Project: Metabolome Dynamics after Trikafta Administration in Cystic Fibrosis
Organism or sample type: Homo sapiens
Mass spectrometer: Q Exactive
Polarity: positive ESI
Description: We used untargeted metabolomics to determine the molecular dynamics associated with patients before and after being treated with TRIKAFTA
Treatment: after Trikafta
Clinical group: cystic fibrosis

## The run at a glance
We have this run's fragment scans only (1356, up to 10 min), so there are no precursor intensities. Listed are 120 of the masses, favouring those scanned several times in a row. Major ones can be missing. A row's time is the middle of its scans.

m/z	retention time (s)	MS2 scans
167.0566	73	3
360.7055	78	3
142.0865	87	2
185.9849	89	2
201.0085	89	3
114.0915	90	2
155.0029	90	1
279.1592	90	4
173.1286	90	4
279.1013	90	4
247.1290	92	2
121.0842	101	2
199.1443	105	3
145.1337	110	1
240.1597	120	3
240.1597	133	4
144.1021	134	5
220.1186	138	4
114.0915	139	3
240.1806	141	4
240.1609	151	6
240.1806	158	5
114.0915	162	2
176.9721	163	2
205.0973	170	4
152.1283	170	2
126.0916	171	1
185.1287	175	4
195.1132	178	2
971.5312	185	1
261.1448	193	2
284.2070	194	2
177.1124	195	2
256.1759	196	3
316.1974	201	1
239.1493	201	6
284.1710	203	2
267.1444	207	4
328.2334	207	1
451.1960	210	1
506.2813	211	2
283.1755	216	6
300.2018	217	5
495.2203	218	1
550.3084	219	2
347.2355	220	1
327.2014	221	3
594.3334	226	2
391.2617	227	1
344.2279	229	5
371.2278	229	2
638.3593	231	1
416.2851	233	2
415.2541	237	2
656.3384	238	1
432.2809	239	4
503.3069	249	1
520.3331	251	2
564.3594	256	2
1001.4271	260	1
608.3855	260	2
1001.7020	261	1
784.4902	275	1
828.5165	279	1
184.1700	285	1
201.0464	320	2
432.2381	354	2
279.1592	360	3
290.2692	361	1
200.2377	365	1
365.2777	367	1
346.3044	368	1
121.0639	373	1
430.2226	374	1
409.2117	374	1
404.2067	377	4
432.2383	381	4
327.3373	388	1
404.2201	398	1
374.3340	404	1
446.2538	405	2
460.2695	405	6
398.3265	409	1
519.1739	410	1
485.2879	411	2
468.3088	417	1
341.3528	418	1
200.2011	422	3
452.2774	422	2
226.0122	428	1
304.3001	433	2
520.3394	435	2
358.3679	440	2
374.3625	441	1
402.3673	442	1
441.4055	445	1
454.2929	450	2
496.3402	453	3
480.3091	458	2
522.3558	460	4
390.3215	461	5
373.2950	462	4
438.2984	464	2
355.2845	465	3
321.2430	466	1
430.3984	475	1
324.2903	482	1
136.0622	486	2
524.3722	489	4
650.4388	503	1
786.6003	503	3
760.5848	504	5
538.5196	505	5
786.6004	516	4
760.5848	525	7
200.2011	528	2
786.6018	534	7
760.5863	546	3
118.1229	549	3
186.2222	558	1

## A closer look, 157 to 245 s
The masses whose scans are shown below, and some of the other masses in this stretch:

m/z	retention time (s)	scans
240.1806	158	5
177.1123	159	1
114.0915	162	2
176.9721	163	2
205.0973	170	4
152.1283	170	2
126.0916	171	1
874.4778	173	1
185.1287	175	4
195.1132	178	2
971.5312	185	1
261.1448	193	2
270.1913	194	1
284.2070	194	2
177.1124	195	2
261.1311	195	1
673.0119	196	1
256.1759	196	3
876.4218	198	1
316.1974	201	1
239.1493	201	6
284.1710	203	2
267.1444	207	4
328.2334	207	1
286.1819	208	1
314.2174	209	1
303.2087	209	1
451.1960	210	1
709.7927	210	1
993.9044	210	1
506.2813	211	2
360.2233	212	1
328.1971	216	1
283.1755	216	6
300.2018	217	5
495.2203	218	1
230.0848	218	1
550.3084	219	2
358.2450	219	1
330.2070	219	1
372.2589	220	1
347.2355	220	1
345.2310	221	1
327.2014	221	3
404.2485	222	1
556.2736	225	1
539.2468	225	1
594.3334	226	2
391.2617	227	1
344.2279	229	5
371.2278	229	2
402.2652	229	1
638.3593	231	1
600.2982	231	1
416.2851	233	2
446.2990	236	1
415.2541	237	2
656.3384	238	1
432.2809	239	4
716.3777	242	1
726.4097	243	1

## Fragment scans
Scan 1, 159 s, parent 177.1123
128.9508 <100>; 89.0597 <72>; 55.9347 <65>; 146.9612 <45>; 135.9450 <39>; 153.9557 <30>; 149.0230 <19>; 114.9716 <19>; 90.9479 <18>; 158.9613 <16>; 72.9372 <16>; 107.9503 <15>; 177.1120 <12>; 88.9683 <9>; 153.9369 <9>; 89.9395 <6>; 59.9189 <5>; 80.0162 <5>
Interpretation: The ion is C8H17O4+. Much of the strong signal is not assigned to this ion.

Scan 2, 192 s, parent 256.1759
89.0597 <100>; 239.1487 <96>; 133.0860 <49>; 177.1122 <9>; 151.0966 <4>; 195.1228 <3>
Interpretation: Best structure, with high confidence: pentaethylene glycol, OCCOCCOCCOCCOCCO (C10H22O6, [M+NH4]+). Estimated probability 0.91.
Possible structures for C10H22O6 [M+NH4]+ (probability): pentaethylene glycol, OCCOCCOCCOCCOCCO 0.91; other 0.09
Assigned peaks: m/z 239.1487 C10H23O6+ loss of NH3; m/z 177.1122 C8H17O4+ (*CCOCCOCCOCCO); m/z 151.0966 C6H15O4+ (*OCCOCCOCCO); m/z 133.0860 C6H13O3+ (*CCOCCOCCO); m/z 89.0597 C4H9O2+ (*CCOCCO)

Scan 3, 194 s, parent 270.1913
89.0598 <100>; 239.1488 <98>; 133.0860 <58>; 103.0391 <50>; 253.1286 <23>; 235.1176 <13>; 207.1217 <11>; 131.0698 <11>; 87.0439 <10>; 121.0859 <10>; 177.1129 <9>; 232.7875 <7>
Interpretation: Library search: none. Formula: undetermined. Precursor loses CH5N to 239.1488. Fragments with one fitting formula: 121.0859 C5H13O3+.

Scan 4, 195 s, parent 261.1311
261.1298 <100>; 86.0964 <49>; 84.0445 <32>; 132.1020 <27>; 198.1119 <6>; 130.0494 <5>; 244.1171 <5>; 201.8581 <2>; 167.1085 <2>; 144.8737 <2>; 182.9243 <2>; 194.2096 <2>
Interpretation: Comes out with scan 2, and together they fit one molecule, C10H22O6, as [M+NH4]+ there and [M+Na]+ here. Going by this scan only: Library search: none. Formula: undetermined. Fragments with one fitting formula: 132.1020 C6H14NO2+, 86.0964 C5H12N+, 84.0445 C4H6NO+.

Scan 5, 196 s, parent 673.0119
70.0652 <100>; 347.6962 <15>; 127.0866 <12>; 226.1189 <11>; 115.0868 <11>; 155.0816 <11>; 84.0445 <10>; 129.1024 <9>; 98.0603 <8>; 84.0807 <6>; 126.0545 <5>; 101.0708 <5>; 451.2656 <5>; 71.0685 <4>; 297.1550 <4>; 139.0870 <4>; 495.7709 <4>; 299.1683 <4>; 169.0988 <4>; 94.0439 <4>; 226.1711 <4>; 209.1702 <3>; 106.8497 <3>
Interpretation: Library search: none. Formula: undetermined. Fragments with one fitting formula: 155.0816 C7H11N2O2+, 129.1024 C6H13N2O+, 127.0866 C6H11N2O+, 115.0868 C5H11N2O+, 101.0708 C4H9N2O+, 98.0603 C5H8NO+, 84.0807 C5H10N+, 84.0445 C4H6NO+, 70.0652 C4H8N+.

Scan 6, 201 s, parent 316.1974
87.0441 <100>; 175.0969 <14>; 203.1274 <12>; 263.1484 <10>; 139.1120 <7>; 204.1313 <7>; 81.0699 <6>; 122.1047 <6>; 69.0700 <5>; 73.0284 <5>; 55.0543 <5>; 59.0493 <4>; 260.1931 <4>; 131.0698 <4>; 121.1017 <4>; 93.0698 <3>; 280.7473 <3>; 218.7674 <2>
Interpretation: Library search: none. Formula: undetermined. Fragments with one fitting formula: 87.0441 C4H7O2+, 81.0699 C6H9+, 73.0284 C3H5O2+, 69.0700 C5H9+.

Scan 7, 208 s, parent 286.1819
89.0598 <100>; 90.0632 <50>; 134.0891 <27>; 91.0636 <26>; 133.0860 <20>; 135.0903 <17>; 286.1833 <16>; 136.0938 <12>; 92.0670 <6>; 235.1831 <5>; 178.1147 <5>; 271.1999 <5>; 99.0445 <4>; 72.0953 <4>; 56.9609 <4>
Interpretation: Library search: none. Formula: undetermined. Fragments with one fitting formula: 89.0598 C4H9O2+.

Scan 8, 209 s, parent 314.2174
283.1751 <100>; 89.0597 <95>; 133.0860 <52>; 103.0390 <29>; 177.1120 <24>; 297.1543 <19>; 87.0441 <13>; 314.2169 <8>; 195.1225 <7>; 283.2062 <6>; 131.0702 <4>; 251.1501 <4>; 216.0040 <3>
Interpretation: C13H32NO7+; most likely C13H28O7 as [M+NH4]+. No structure assigned. Estimated probability 0.84.
Possible structures for C13H28O7 [M+NH4]+ (probability): hexaethylene glycol monomethyl ether, COCCOCCOCCOCCOCCOCCO 0.46; other 0.54
Assigned peaks: m/z 314.2169 C13H32NO7+ (precursor); m/z 283.1751 C12H27O7+ loss of CH5N; m/z 195.1225 C8H19O5+; m/z 133.0860 C6H13O3+; m/z 103.0390 C4H7O3+; m/z 89.0597 C4H9O2+; m/z 87.0441 C4H7O2+

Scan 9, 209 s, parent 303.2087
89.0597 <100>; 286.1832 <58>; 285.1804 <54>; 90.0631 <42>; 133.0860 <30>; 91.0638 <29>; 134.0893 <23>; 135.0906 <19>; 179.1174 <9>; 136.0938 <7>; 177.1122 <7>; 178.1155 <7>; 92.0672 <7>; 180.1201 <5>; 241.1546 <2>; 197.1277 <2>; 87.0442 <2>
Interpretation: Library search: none. Formula: undetermined. Fragments with one fitting formula: 89.0597 C4H9O2+.

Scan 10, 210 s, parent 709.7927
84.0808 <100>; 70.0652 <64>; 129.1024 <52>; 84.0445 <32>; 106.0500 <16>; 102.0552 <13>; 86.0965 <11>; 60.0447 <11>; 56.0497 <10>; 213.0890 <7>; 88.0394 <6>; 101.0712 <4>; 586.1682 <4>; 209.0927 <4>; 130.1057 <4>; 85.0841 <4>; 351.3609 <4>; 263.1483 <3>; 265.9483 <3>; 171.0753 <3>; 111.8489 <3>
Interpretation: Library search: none. Formula: undetermined. Fragments with one fitting formula: 129.1024 C6H13N2O+, 106.0500 C3H8NO3+, 102.0552 C4H8NO2+, 88.0394 C3H6NO2+, 86.0965 C5H12N+, 84.0808 C5H10N+, 84.0445 C4H6NO+, 70.0652 C4H8N+, 60.0447 C2H6NO+, 56.0497 C3H6N+.

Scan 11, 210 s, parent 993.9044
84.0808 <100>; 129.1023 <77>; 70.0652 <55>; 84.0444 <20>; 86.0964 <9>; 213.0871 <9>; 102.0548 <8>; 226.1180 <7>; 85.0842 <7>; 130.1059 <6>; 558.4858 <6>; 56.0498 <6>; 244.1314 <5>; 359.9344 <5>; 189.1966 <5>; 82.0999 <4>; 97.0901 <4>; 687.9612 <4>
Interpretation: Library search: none. Formula: undetermined. Fragments with one fitting formula: 129.1023 C6H13N2O+, 102.0548 C4H8NO2+, 86.0964 C5H12N+, 84.0808 C5H10N+, 84.0444 C4H6NO+, 70.0652 C4H8N+, 56.0498 C3H6N+.

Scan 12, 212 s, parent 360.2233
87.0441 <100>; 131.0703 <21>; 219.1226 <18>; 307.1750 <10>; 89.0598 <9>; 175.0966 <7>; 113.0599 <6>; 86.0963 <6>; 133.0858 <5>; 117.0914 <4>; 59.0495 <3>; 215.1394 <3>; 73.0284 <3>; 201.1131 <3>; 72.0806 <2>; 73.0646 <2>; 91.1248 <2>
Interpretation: Ion formula probably C14H34NO9+. Estimated probability 0.58.
Assigned peaks: m/z 307.1750 C14H27O7+ loss of 2 H2O + NH3; m/z 175.0966 C8H15O4+; m/z 133.0858 C6H13O3+; m/z 131.0703 C6H11O3+; m/z 113.0599 C6H9O2+; m/z 89.0598 C4H9O2+; m/z 87.0441 C4H7O2+

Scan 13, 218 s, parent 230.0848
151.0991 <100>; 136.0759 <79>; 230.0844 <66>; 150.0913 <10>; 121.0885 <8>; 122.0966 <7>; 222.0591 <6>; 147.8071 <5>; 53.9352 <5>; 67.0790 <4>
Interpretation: Tentatively 4-methoxy-3,5-dimethyl-2-(methylsulfonylmethyl)pyridine, COc1c(C)cnc(CS(C)(=O)=O)c1C (C10H15NO3S, [M+H]+). Estimated probability 0.66.
Possible structures for C10H15NO3S [M+H]+ (probability): 4-methoxy-3,5-dimethyl-2-(methylsulfonylmethyl)pyridine, COc1c(C)cnc(CS(C)(=O)=O)c1C 0.66; other 0.34
Assigned peaks: m/z 230.0844 C10H16NO3S+ (precursor); m/z 151.0991 C9H13NO+•; m/z 150.0913 C9H12NO+ loss of CH4O2S; m/z 136.0759 C8H10NO+ loss of C2H6O2S; m/z 122.0966 C8H12N+

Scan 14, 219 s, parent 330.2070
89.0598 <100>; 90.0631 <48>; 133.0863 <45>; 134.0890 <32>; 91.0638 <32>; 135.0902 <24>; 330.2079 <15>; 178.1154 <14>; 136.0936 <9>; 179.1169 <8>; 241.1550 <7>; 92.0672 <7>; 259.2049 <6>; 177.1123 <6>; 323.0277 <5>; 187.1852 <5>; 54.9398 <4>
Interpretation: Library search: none. Formula: undetermined. Fragments with one fitting formula: 133.0863 C6H13O3+, 89.0598 C4H9O2+.

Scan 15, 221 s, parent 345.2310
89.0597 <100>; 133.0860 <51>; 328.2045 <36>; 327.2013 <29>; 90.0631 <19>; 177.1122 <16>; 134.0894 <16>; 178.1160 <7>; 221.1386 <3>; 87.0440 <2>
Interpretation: Likely heptaethylene glycol, OCCOCCOCCOCCOCCOCCOCCO (C14H30O8, [M+NH4]+). Estimated probability 0.87. Likely class: Organooxygen compounds. What was isolated is the M+1 isotope of that ion.

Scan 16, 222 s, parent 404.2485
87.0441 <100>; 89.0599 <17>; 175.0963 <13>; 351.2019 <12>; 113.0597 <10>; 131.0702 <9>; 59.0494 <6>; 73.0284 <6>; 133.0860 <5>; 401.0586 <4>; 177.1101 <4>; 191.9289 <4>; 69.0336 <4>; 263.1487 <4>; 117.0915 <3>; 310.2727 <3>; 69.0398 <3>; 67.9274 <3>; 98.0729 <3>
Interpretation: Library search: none. Formula: undetermined. Fragments with one fitting formula: 131.0702 C6H11O3+, 113.0597 C6H9O2+, 89.0599 C4H9O2+, 87.0441 C4H7O2+, 73.0284 C3H5O2+, 59.0494 C3H7O+.

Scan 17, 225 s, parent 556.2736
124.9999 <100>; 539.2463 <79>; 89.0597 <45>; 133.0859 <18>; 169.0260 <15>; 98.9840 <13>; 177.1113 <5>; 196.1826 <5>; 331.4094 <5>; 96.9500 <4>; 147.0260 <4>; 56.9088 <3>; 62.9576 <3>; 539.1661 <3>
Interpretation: C20H47NO14P+; most likely C20H43O14P as [M+NH4]+. No structure assigned. Estimated probability 0.90. Likely class: Organic phosphoric acids and derivatives.
Possible structures for C20H43O14P [M+NH4]+ (probability): O=P(O)(O)OCCOCCOCCOCCOCCOCCOCCOCCOCCOCCO (in silico) 0.14; O=P(O)(OCCOCCOCCOCCOCCO)OCCOCCOCCOCCOCCO (in silico) 0.05; other 0.81
Assigned peaks: m/z 539.2463 C20H44O14P+ loss of NH3; m/z 177.1113 C8H17O4+; m/z 169.0260 C4H10O5P+; m/z 133.0859 C6H13O3+; m/z 124.9999 C2H6O4P+; m/z 98.9840 H4O4P+; m/z 89.0597 C4H9O2+

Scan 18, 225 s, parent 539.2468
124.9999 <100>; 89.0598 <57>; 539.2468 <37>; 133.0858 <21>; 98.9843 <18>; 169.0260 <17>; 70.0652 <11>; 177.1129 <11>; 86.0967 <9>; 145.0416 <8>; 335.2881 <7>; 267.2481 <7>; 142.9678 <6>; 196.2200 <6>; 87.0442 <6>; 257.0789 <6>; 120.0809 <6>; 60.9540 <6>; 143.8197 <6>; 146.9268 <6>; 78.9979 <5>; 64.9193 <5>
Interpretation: Comes out with scan 17, and together they fit one molecule, C20H43O14P, as [M+NH4]+ there and [M+H]+ here. From this scan alone: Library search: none. Formula: undetermined. Fragments with one fitting formula: 133.0858 C6H13O3+, 120.0809 C8H10N+, 89.0598 C4H9O2+, 87.0442 C4H7O2+, 86.0967 C5H12N+, 70.0652 C4H8N+.

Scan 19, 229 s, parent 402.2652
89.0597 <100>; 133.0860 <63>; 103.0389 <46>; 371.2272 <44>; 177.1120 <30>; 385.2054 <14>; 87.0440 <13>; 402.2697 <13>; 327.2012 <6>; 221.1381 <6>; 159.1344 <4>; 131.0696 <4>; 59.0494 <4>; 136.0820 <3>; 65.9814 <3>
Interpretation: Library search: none. Formula: undetermined. Fragments with one fitting formula: 133.0860 C6H13O3+, 103.0389 C4H7O3+, 89.0597 C4H9O2+, 87.0440 C4H7O2+.

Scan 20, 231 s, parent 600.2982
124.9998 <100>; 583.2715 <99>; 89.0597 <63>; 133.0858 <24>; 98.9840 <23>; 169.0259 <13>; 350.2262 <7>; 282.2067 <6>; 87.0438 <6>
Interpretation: C22H51NO15P+; most likely C22H47O15P as [M+NH4]+. No structure assigned. Estimated probability 0.80. Likely class: Organic phosphoric acids and derivatives.
Possible structures for C22H47O15P [M+NH4]+ (probability): O=P(O)(O)OCCOCCOCCOCCOCCOCCOCCOCCOCCOCCOCCO (in silico) 0.20; other 0.80
Assigned peaks: m/z 583.2715 C22H48O15P+ loss of NH3; m/z 282.2067 C16H28NO3+; m/z 169.0259 C4H10O5P+; m/z 133.0858 C6H13O3+; m/z 124.9998 C2H6O4P+; m/z 98.9840 H4O4P+; m/z 89.0597 C4H9O2+; m/z 87.0438 C4H7O2+

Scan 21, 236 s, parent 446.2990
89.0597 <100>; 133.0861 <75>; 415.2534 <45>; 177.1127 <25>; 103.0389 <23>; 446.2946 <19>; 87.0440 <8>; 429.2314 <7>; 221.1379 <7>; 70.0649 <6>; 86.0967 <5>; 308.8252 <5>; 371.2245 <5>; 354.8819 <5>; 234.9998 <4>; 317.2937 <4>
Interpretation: C19H44NO10+; most likely C19H40O10 as [M+NH4]+. No structure assigned. Estimated probability 0.83.
Possible structures for C19H40O10 [M+NH4]+ (probability): nonaethylene glycol monomethyl ether, COCCOCCOCCOCCOCCOCCOCCOCCOCCO 0.46; other 0.54
Assigned peaks: m/z 446.2946 C19H44NO10+ (precursor); m/z 415.2534 C18H39O10+ loss of CH5N; m/z 221.1379 C10H21O5+; m/z 177.1127 C8H17O4+; m/z 133.0861 C6H13O3+; m/z 103.0389 C4H7O3+; m/z 89.0597 C4H9O2+; m/z 87.0440 C4H7O2+

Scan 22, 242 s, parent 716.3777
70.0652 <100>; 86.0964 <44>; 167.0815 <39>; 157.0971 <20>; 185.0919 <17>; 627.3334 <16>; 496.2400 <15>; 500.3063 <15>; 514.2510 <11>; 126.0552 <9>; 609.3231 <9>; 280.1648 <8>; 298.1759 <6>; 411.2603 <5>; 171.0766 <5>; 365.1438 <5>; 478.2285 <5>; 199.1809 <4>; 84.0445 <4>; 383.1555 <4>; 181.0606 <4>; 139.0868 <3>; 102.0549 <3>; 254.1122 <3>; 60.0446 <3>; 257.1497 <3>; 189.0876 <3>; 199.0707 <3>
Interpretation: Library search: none. Formula: undetermined. Fragments with one fitting formula: 167.0815 C8H11N2O2+, 157.0971 C7H13N2O2+, 126.0552 C6H8NO2+, 86.0964 C5H12N+, 70.0652 C4H8N+.

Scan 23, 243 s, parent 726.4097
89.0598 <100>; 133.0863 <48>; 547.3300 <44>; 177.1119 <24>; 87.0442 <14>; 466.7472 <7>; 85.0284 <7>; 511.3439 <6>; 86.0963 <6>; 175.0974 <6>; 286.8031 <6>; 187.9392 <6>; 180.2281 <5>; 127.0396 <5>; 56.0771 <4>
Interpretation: C30H64NO18+; most likely C30H60O18 as [M+NH4]+. No structure assigned. Estimated probability 0.88. Likely class: Organooxygen compounds.
Possible structures for C30H60O18 [M+NH4]+ (probability): OCCOCCOCCOCCOCCOCCOCCOCCOCCOCCOCCOCCOC1OC(CO)C(O)C(O)C1O (in silico) 0.18; other 0.82
Assigned peaks: m/z 177.1119 C8H17O4+; m/z 175.0974 C8H15O4+; m/z 133.0863 C6H13O3+; m/z 127.0396 C6H7O3+; m/z 89.0598 C4H9O2+; m/z 87.0442 C4H7O2+; m/z 85.0284 C4H5O2+

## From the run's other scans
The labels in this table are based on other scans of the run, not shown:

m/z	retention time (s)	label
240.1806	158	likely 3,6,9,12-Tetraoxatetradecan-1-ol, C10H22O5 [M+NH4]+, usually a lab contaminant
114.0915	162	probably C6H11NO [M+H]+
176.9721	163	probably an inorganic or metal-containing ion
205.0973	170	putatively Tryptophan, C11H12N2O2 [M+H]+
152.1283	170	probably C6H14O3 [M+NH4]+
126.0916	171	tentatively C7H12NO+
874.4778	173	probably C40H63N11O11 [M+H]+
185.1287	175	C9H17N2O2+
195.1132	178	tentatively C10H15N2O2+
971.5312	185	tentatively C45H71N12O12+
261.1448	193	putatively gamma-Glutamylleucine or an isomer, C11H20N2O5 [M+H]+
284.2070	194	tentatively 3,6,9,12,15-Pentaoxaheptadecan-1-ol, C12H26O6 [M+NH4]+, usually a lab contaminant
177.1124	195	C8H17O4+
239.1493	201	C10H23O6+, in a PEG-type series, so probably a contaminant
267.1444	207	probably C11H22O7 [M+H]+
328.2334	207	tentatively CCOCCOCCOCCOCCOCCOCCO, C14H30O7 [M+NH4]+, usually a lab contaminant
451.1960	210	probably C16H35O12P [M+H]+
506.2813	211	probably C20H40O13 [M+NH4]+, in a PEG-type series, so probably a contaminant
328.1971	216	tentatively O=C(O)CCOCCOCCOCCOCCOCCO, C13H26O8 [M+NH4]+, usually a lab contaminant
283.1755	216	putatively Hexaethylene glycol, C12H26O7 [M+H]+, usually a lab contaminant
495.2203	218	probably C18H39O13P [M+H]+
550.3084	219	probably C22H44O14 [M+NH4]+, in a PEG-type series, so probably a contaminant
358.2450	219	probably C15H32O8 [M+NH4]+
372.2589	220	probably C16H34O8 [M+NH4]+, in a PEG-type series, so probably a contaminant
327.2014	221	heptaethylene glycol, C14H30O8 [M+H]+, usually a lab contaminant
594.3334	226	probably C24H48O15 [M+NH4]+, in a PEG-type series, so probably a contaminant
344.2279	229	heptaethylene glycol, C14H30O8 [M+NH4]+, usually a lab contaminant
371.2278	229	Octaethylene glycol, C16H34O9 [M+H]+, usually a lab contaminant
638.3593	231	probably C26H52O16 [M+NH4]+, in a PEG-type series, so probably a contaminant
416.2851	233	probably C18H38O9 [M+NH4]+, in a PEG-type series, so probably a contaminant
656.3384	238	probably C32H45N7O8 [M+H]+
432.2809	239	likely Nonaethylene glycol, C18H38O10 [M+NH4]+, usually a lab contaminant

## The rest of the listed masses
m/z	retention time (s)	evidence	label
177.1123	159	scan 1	probably C8H17O4+ (the spectrum may be mixed)
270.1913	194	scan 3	not assigned
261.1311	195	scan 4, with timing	probably [M+Na]+ of the molecule that gives 256.1759 (pentaethylene glycol), usually a lab contaminant
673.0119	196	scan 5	not assigned
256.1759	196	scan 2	pentaethylene glycol, C10H22O6 [M+NH4]+, usually a lab contaminant
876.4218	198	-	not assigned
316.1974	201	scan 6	not assigned
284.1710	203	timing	probably [M+NH4]+ of the molecule that gives 267.1444 (C11H22O7)
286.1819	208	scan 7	not assigned
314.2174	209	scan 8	probably C13H28O7 [M+NH4]+
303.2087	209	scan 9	not assigned
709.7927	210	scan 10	not assigned
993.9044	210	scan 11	not assigned
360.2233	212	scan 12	tentatively C14H34NO9+
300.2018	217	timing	probably [M+NH4]+ of the molecule that gives 283.1755 (putatively Hexaethylene glycol), usually a lab contaminant
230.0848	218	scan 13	tentatively 4-methoxy-3,5-dimethyl-2-(methylsulfonylmethyl)pyridine, C10H15NO3S [M+H]+
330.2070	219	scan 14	not assigned
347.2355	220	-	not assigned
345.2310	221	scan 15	perhaps an isotope peak of C14H34NO8+
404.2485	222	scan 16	not assigned
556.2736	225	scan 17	probably C20H43O14P [M+NH4]+
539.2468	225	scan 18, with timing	probably [M+H]+ of the molecule that gives 556.2736 (C20H43O14P)
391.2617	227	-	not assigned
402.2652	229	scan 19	not assigned
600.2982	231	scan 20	probably C22H47O15P [M+NH4]+
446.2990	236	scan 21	probably C19H40O10 [M+NH4]+
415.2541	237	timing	probably [M+H]+ of the molecule that gives 432.2809 (likely Nonaethylene glycol), usually a lab contaminant
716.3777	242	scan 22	not assigned
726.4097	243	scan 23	probably C30H60O18 [M+NH4]+, in a PEG-type series, so probably a contaminant

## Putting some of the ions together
- At 196 s, 2 masses probably come from one molecule, pentaethylene glycol (C10H22O6), usually a lab contaminant: 256.1759 [M+NH4]+ and 261.1311 [M+Na]+.
- At 207 s, 2 masses probably come from one molecule, C11H22O7: 267.1444 [M+H]+ and 284.1710 [M+NH4]+.
- At 216 s, 2 masses probably come from one molecule, putatively Hexaethylene glycol (C12H26O7), usually a lab contaminant: 283.1755 [M+H]+ and 300.2018 [M+NH4]+.
- At 225 s, 2 masses probably come from one molecule, C20H43O14P: 556.2736 [M+NH4]+ and 539.2468 [M+H]+.
- At 239 s, 2 masses probably come from one molecule, likely Nonaethylene glycol (C18H38O10), usually a lab contaminant: 432.2809 [M+NH4]+ and 415.2541 [M+H]+.